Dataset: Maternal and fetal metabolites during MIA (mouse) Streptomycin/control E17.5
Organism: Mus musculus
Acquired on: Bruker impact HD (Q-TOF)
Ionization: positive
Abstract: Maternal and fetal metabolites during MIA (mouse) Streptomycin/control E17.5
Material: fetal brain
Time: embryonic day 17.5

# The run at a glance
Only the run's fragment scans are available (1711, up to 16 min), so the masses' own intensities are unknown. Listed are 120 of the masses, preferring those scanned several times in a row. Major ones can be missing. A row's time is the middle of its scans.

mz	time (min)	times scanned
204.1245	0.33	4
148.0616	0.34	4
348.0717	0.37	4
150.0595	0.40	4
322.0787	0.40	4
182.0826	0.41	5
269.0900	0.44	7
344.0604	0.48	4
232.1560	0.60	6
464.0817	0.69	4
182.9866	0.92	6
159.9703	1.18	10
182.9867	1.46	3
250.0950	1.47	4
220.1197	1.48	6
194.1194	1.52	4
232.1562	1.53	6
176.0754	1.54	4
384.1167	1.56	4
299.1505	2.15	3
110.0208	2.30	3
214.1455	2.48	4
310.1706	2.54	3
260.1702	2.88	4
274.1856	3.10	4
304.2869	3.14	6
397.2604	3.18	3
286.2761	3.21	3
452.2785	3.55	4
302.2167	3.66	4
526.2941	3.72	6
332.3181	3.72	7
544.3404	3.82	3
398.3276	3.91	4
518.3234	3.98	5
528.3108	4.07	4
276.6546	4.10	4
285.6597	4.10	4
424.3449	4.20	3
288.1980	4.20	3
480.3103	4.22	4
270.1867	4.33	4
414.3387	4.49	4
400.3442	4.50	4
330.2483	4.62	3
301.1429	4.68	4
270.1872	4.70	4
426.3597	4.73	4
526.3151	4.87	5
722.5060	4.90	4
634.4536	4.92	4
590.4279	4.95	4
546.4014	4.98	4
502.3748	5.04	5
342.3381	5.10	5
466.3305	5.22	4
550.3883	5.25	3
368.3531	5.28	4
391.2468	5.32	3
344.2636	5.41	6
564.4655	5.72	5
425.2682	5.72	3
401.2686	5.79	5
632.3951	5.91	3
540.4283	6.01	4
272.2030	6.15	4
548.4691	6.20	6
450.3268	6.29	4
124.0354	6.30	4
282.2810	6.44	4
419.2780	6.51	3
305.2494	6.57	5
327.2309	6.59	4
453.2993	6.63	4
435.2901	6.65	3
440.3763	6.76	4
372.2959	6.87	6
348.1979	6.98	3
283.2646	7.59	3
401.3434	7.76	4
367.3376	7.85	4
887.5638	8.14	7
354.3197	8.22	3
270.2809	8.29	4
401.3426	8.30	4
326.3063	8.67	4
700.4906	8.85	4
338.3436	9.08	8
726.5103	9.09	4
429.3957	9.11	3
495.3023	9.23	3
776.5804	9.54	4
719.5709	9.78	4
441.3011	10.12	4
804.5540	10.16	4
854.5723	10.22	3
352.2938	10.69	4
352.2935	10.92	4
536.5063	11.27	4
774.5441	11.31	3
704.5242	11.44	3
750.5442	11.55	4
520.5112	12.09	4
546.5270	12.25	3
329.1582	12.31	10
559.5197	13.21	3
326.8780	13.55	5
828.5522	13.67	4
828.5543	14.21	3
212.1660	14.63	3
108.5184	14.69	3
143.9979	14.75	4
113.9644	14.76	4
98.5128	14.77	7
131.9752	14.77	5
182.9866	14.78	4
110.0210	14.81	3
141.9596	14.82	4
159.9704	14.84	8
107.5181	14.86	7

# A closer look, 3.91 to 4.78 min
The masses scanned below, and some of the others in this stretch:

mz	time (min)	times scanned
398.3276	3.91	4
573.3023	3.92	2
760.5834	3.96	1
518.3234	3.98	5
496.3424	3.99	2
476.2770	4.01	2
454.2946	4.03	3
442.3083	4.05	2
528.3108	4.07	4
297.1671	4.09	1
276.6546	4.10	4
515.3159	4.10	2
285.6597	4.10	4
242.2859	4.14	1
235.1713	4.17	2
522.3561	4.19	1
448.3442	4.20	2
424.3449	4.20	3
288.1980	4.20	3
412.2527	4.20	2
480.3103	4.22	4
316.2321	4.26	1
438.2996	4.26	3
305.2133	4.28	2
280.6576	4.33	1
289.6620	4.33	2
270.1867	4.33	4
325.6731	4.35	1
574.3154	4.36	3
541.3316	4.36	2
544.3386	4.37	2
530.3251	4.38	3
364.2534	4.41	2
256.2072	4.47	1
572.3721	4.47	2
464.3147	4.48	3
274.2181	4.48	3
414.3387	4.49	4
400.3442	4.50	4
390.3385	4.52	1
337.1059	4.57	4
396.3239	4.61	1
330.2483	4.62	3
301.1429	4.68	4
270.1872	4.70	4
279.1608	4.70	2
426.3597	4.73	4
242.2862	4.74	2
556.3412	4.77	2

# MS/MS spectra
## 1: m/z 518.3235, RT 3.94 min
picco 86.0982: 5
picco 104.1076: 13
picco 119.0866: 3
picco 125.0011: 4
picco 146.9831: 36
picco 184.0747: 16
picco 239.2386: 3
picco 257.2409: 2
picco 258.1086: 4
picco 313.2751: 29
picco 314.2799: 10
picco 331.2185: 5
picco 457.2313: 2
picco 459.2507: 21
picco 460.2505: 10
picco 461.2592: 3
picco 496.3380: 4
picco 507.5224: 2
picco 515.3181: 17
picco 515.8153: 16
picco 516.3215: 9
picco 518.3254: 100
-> Likely the lipid LPC 16:0 (C24H50NO7P, [M+Na]+). Estimated probability 0.83.
Peaks:
  459.2507 C21H41NaO7P+ loss of C3H9N
  313.2751 C19H37O3+
  239.2386 C16H31O+
  146.9831 C2H5NaO4P+
  119.0866 C9H11+
  104.1076 C5H14NO+
  86.0982 C5H12N+

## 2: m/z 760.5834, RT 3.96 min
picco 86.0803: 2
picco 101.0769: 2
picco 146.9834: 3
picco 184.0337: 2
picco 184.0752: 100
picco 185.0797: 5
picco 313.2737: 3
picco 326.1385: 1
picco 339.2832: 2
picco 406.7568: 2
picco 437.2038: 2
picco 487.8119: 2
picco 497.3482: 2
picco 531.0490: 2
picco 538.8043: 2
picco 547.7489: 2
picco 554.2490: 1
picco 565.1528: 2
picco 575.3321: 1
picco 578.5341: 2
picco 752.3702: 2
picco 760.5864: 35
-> Likely the lipid PC 34:1 (C42H82NO8P, [M+H]+). Estimated probability 0.75.

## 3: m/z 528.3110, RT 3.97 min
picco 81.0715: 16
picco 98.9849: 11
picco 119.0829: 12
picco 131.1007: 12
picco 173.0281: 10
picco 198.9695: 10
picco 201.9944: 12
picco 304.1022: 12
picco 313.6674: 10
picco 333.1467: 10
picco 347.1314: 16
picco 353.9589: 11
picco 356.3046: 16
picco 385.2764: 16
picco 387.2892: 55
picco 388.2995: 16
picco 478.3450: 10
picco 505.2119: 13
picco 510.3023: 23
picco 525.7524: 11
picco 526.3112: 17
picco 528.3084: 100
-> Tentative composition C27H47NO7P+.

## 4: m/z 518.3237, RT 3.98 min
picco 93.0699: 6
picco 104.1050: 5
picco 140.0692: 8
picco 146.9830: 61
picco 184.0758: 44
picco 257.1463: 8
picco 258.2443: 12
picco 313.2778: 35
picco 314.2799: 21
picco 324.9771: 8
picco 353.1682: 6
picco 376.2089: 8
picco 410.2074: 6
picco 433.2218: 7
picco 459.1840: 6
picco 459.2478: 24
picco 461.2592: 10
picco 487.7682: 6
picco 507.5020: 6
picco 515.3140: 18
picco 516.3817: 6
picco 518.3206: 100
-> A weak lead: LPC 16:0, C24H50NO7P, [M+Na]+. Estimated probability 0.58.
Peaks:
  518.3206 C24H50NNaO7P+ precursor
  459.2478 C21H41NaO7P+ loss of C3H9N
  258.2443 C15H32NO2+
  146.9830 C2H5NaO4P+
  140.0692 C5H11NNaO2+
  93.0699 C7H9+

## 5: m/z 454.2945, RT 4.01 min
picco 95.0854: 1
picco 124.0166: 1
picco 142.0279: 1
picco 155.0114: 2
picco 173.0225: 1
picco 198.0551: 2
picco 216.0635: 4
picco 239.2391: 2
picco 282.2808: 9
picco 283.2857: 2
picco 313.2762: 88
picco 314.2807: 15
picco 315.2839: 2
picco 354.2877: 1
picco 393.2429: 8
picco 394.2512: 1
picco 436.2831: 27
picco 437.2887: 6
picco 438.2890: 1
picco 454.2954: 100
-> lysophosphatidylethanolamine; LPE 16:0; C21H44NO7P; [M+H]+.
Peaks:
  454.2954 C21H45NO7P+ precursor
  436.2831 C21H43NO6P+ loss of H2O
  393.2429 C19H38O6P+ loss of C2H7NO
  313.2762 C19H37O3+ loss of C2H8NO4P
  282.2808 C18H36NO+ loss of C3H9O6P
  216.0635 C5H15NO6P+

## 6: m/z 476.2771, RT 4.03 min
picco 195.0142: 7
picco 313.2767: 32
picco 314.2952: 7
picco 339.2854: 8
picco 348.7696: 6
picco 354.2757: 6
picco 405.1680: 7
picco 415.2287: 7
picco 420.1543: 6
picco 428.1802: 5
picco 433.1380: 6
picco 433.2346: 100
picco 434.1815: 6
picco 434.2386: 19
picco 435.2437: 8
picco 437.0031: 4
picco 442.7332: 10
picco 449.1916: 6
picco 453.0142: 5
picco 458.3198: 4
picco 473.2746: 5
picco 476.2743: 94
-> Appears at about the same time as scan 5, and the two masses fit one molecule, C21H44NO7P, as [M+H]+ there and [M+Na]+ here. A weak lead: LPE 16:0, C21H44NO7P, [M+Na]+. Estimated probability 0.60.
Peaks:
  476.2743 C21H44NNaO7P+ precursor
  433.2346 C19H39NaO7P+ loss of C2H5N
  313.2767 C19H37O3+ loss of C2H7NNaO4P

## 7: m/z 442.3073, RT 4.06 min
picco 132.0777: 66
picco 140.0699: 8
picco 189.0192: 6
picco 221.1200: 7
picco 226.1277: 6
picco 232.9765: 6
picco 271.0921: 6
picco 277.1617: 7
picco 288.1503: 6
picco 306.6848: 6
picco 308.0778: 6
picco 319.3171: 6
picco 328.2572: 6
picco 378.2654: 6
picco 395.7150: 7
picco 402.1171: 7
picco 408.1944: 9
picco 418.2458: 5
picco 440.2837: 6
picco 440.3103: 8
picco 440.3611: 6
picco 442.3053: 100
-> Tentative composition C26H40N3O3+. Estimated probability 0.53.
Peaks:
  442.3053 C26H40N3O3+ precursor
  221.1200 C13H17O3+
  132.0777 C4H10N3O2+

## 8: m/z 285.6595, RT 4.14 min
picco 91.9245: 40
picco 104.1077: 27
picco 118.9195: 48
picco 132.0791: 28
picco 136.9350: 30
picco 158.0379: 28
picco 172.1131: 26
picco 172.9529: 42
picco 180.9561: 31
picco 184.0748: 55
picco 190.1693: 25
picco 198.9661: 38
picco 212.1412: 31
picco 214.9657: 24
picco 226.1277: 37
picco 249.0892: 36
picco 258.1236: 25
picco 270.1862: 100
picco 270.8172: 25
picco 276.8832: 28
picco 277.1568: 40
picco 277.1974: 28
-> No annotation.

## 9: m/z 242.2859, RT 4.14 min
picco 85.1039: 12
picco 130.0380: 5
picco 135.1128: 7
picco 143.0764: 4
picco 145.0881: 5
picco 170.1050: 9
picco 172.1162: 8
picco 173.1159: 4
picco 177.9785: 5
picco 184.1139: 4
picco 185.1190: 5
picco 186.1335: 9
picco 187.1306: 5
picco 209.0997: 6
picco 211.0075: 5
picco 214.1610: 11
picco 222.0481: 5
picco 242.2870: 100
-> Tentative composition C16H36N+. May be an in-source fragment.

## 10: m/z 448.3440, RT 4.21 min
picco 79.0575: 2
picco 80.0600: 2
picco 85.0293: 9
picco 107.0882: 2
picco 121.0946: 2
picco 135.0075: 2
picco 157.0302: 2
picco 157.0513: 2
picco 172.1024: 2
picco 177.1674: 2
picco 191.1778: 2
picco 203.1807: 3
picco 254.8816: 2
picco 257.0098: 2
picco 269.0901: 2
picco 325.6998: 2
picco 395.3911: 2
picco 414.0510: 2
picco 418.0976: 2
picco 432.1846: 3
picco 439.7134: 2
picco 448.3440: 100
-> Tentative composition C27H46NO4+.

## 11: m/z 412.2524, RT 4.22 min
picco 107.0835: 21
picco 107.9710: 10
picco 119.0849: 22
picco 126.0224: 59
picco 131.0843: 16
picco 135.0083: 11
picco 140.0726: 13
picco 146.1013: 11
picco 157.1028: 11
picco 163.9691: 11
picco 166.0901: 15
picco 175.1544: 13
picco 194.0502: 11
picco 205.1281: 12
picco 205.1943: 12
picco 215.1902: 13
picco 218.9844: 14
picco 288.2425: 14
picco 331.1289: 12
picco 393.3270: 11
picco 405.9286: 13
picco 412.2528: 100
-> Tentative composition C22H38NO4S+.

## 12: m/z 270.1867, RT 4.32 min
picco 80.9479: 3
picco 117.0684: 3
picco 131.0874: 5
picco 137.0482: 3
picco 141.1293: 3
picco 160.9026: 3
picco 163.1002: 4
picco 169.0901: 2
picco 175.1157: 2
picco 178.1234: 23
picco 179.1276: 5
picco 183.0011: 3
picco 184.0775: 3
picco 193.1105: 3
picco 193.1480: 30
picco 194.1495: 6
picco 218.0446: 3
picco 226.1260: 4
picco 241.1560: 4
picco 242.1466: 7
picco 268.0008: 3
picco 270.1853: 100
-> Ion C18H24NO+, likely [M+H]+ of C18H23NO; structure open. Estimated probability 0.79.
Peaks:
  270.1853 C18H24NO+ precursor
  184.0775 C12H10NO+ loss of C6H14
  178.1234 C11H16NO+ loss of C7H8
  141.1293 C9H17O+ loss of C9H7N
  131.0874 C10H11+ loss of C8H13NO

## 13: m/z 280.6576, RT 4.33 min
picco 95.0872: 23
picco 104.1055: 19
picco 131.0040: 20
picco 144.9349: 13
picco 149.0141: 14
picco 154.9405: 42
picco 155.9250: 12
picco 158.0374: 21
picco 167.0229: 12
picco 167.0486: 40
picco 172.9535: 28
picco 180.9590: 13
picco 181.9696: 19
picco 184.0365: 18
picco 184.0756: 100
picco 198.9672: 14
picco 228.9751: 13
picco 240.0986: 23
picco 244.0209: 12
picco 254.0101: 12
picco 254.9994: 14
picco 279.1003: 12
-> Not annotated.

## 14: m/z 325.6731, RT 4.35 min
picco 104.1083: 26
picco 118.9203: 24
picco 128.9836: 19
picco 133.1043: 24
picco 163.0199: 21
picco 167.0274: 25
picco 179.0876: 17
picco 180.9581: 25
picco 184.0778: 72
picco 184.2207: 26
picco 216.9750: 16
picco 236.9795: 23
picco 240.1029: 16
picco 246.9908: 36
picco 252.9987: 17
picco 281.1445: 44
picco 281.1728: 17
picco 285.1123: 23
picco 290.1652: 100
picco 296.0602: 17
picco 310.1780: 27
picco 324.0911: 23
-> By mass alone: 104.1083 C5H14NO+. Possible markers: 104.1083 (choline).

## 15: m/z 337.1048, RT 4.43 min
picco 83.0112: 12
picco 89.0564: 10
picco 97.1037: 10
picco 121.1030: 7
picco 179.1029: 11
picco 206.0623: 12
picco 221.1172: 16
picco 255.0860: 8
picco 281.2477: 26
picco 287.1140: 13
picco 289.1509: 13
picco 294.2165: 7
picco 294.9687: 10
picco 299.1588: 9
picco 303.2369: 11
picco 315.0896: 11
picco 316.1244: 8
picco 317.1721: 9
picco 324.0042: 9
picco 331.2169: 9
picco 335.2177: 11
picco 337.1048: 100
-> Tentative composition C18H18NaO5+. A better scan would help confirm this.

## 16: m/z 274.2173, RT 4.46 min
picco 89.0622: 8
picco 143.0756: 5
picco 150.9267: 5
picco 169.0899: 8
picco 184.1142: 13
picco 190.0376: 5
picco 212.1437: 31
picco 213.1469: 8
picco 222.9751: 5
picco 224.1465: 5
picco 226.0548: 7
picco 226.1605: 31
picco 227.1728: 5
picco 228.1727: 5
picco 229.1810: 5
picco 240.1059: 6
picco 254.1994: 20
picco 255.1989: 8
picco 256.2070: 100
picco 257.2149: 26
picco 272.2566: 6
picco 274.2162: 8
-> Ion C18H28NO+, likely [M+H]+ of C18H27NO; structure open. Estimated probability 0.81.
Peaks:
  274.2162 C18H28NO+ precursor
  256.2070 C18H26N+ loss of H2O
  226.1605 C16H20N+
  212.1437 C15H18N+

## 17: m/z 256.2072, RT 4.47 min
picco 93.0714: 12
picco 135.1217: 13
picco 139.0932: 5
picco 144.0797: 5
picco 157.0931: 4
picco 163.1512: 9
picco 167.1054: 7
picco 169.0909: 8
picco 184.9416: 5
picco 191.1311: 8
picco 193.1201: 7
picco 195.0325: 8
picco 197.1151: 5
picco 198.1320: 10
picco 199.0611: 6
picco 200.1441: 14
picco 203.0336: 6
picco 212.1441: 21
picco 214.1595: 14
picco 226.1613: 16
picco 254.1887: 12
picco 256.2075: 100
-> Tentative composition C18H26N+.

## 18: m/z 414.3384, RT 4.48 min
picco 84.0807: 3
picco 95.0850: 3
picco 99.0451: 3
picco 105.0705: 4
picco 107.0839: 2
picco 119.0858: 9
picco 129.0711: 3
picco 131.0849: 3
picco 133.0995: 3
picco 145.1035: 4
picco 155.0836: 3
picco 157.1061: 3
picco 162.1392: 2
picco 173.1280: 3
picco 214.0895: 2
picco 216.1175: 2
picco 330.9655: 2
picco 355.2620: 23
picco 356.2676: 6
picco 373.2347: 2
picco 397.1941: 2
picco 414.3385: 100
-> Tentative composition C27H44NO2+. A better scan would help confirm this.

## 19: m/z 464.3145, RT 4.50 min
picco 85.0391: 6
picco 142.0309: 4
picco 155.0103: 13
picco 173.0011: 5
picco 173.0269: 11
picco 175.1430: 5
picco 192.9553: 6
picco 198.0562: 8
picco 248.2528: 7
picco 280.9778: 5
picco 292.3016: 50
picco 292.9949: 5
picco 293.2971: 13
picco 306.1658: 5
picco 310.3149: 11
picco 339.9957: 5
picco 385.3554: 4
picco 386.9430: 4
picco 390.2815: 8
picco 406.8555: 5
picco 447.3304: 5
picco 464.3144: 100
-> A weak lead: LPE O-18:2, C23H46NO6P, [M+H]+. Estimated probability 0.62.
Peaks:
  464.3144 C23H47NO6P+ precursor
  390.2815 C20H41NO4P+ loss of C3H6O2
  292.3016 C20H38N+ loss of C3H9O6P
  173.0011 C6H6O4P+
  155.0103 C3H8O5P+

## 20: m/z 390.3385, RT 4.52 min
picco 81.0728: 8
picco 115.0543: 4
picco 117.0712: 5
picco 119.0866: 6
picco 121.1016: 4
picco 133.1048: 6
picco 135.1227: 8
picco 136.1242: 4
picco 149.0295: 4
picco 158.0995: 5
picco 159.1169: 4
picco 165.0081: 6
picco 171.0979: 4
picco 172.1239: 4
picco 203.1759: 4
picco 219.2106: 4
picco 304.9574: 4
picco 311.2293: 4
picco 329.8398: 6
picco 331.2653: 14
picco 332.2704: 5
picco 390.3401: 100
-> Tentative composition C25H44NO2+.

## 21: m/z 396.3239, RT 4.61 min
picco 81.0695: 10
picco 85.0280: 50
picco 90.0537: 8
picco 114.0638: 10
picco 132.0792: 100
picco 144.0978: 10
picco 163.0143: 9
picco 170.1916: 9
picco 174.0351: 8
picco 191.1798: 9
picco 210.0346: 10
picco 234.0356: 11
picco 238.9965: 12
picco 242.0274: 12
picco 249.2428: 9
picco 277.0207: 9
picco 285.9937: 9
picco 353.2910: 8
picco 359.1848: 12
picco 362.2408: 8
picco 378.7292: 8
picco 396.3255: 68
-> Tentative composition C22H42N3O3+. Estimated probability 0.58.
Peaks:
  396.3255 C22H42N3O3+ precursor
  191.1798 C14H23+
  170.1916 C11H24N+
  85.0280 C4H5O2+
  81.0695 C6H9+

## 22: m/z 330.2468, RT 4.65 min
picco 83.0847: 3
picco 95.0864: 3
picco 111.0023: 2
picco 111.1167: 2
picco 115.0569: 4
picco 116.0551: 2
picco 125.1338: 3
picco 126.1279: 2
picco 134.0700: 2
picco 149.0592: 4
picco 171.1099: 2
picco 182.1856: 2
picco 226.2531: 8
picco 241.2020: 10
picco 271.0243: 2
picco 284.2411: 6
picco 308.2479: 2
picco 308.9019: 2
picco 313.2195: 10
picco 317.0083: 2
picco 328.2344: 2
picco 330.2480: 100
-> Tentative composition C18H36NO2S+.

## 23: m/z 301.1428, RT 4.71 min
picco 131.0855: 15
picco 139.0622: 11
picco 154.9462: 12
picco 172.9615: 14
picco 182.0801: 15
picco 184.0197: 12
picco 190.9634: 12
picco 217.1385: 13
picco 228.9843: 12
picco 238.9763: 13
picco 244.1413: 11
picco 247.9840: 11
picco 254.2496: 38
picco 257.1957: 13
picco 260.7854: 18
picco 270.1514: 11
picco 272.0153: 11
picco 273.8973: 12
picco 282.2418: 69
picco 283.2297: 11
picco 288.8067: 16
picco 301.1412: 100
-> Ion formula C16H22NaO4+; adduct and structure open. Another ion of the same compound would help confirm this. Much of the strong signal is not assigned to this ion.

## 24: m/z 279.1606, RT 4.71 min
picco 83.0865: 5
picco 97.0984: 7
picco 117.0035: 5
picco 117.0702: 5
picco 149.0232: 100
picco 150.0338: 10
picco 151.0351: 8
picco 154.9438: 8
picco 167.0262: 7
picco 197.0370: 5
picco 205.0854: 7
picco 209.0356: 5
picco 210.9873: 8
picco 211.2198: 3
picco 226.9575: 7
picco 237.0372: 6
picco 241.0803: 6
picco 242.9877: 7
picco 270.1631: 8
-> [M+H]+ of C16H22O4; a weak lead is Dibutyl phthalate, CCCCOC(=O)c1ccccc1C(=O)OCCCC or something close to it. Estimated probability 0.58.
Chance of each structure for C16H22O4 [M+H]+:
  Dibutyl phthalate, CCCCOC(=O)c1ccccc1C(=O)OCCCC (0.20)
  Butyl isobutyl phthalate, CCCCOC(=O)c1ccccc1C(=O)OCC(C)C (0.09)
  something else (0.71)
Peaks:
  205.0854 C12H13O3+ loss of C4H10O
  149.0232 C8H5O3+ loss of C8H18O
  117.0702 C9H9+ loss of C7H14O4
  83.0865 C6H11+ loss of C10H12O4

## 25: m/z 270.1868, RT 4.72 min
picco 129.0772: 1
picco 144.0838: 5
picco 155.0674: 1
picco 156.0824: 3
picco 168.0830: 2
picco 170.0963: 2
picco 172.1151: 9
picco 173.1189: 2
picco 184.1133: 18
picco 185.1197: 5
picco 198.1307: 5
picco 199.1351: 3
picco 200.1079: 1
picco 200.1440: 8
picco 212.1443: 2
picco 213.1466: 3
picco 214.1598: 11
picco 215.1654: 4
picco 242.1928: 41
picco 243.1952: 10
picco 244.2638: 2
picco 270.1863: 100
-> Ion C18H24NO+, likely [M+H]+ of C18H23NO; structure open. Estimated probability 0.85.
Peaks:
  270.1863 C18H24NO+ precursor
  242.1928 C17H24N+ loss of CO
  214.1598 C15H20N+ loss of C3H4O
  212.1443 C15H18N+ loss of C3H6O
  200.1440 C14H18N+ loss of C4H6O
  184.1133 C13H14N+ loss of C5H10O
  156.0824 C11H10N+ loss of C7H14O

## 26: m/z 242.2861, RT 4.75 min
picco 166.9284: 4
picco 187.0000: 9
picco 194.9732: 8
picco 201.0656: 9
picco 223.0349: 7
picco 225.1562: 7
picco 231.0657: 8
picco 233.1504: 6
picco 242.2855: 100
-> Tentative composition C16H36N+.

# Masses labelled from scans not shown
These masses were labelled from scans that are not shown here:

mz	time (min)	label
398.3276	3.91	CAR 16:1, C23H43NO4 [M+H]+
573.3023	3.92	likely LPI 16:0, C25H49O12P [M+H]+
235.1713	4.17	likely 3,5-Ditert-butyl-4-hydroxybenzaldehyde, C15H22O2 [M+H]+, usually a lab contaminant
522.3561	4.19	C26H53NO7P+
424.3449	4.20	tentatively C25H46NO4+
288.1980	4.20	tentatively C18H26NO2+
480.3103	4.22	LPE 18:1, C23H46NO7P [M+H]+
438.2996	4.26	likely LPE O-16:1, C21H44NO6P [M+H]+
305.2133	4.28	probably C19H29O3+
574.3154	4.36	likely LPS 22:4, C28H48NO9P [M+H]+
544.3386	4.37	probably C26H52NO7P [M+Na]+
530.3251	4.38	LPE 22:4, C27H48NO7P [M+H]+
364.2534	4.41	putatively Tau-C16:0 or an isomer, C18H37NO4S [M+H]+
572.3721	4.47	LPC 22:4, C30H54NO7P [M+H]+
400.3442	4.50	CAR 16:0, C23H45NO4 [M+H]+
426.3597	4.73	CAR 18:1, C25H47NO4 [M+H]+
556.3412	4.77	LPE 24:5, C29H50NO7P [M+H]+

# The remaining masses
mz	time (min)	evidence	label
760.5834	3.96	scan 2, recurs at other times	likely PC 34:1, C42H82NO8P [M+H]+ (perhaps background, or a peak's tail)
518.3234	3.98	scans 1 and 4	likely LPC 16:0, C24H50NO7P [M+Na]+
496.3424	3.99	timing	probably [M+H]+ of the molecule that gives 518.3234 (likely LPC 16:0)
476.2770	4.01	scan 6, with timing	probably [M+Na]+ of the molecule that gives 454.2946 (LPE 16:0)
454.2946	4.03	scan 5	LPE 16:0, C21H44NO7P [M+H]+
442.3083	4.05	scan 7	tentatively C26H40N3O3+
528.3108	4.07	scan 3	tentatively C27H47NO7P+
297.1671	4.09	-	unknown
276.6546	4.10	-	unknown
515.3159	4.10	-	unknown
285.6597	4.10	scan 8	unknown
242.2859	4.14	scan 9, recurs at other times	tentatively C16H36N+ (perhaps background, or a peak's tail)
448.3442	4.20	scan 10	tentatively C27H46NO4+
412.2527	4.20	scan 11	tentatively C22H38NO4S+
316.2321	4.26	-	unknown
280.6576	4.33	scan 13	unknown
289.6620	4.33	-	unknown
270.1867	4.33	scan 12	probably C18H23NO [M+H]+
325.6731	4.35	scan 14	unknown
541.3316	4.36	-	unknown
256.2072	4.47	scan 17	tentatively C18H26N+
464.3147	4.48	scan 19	tentatively LPE O-18:2, C23H46NO6P [M+H]+
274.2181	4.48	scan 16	probably C18H27NO [M+H]+
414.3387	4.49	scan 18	tentatively C27H44NO2+
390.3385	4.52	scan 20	tentatively C25H44NO2+
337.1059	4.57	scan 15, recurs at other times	tentatively C18H18NaO5+ (perhaps background, or a peak's tail)
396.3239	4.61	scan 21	tentatively C22H42N3O3+
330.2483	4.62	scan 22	tentatively C18H36NO2S+
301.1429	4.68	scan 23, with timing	probably [M+Na]+ of the molecule that gives 279.1608 (tentatively Dibutyl phthalate or an isomer), usually a lab contaminant
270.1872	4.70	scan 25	probably C18H23NO [M+H]+
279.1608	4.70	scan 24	tentatively Dibutyl phthalate or an isomer, C16H22O4 [M+H]+, usually a lab contaminant
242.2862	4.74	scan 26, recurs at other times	tentatively C16H36N+ (perhaps background, or a peak's tail)

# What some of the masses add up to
- At 3.98 min, 2 masses probably come from one molecule, likely LPC 16:0 (C24H50NO7P): 518.3234 [M+Na]+ and 496.3424 [M+H]+.
- At 4.03 min, 2 masses probably come from one molecule, LPE 16:0 (C21H44NO7P): 454.2946 [M+H]+ and 476.2770 [M+Na]+.
- At 4.70 min, 2 masses probably come from one molecule, tentatively Dibutyl phthalate or an isomer (C16H22O4), usually a lab contaminant: 279.1608 [M+H]+ and 301.1429 [M+Na]+.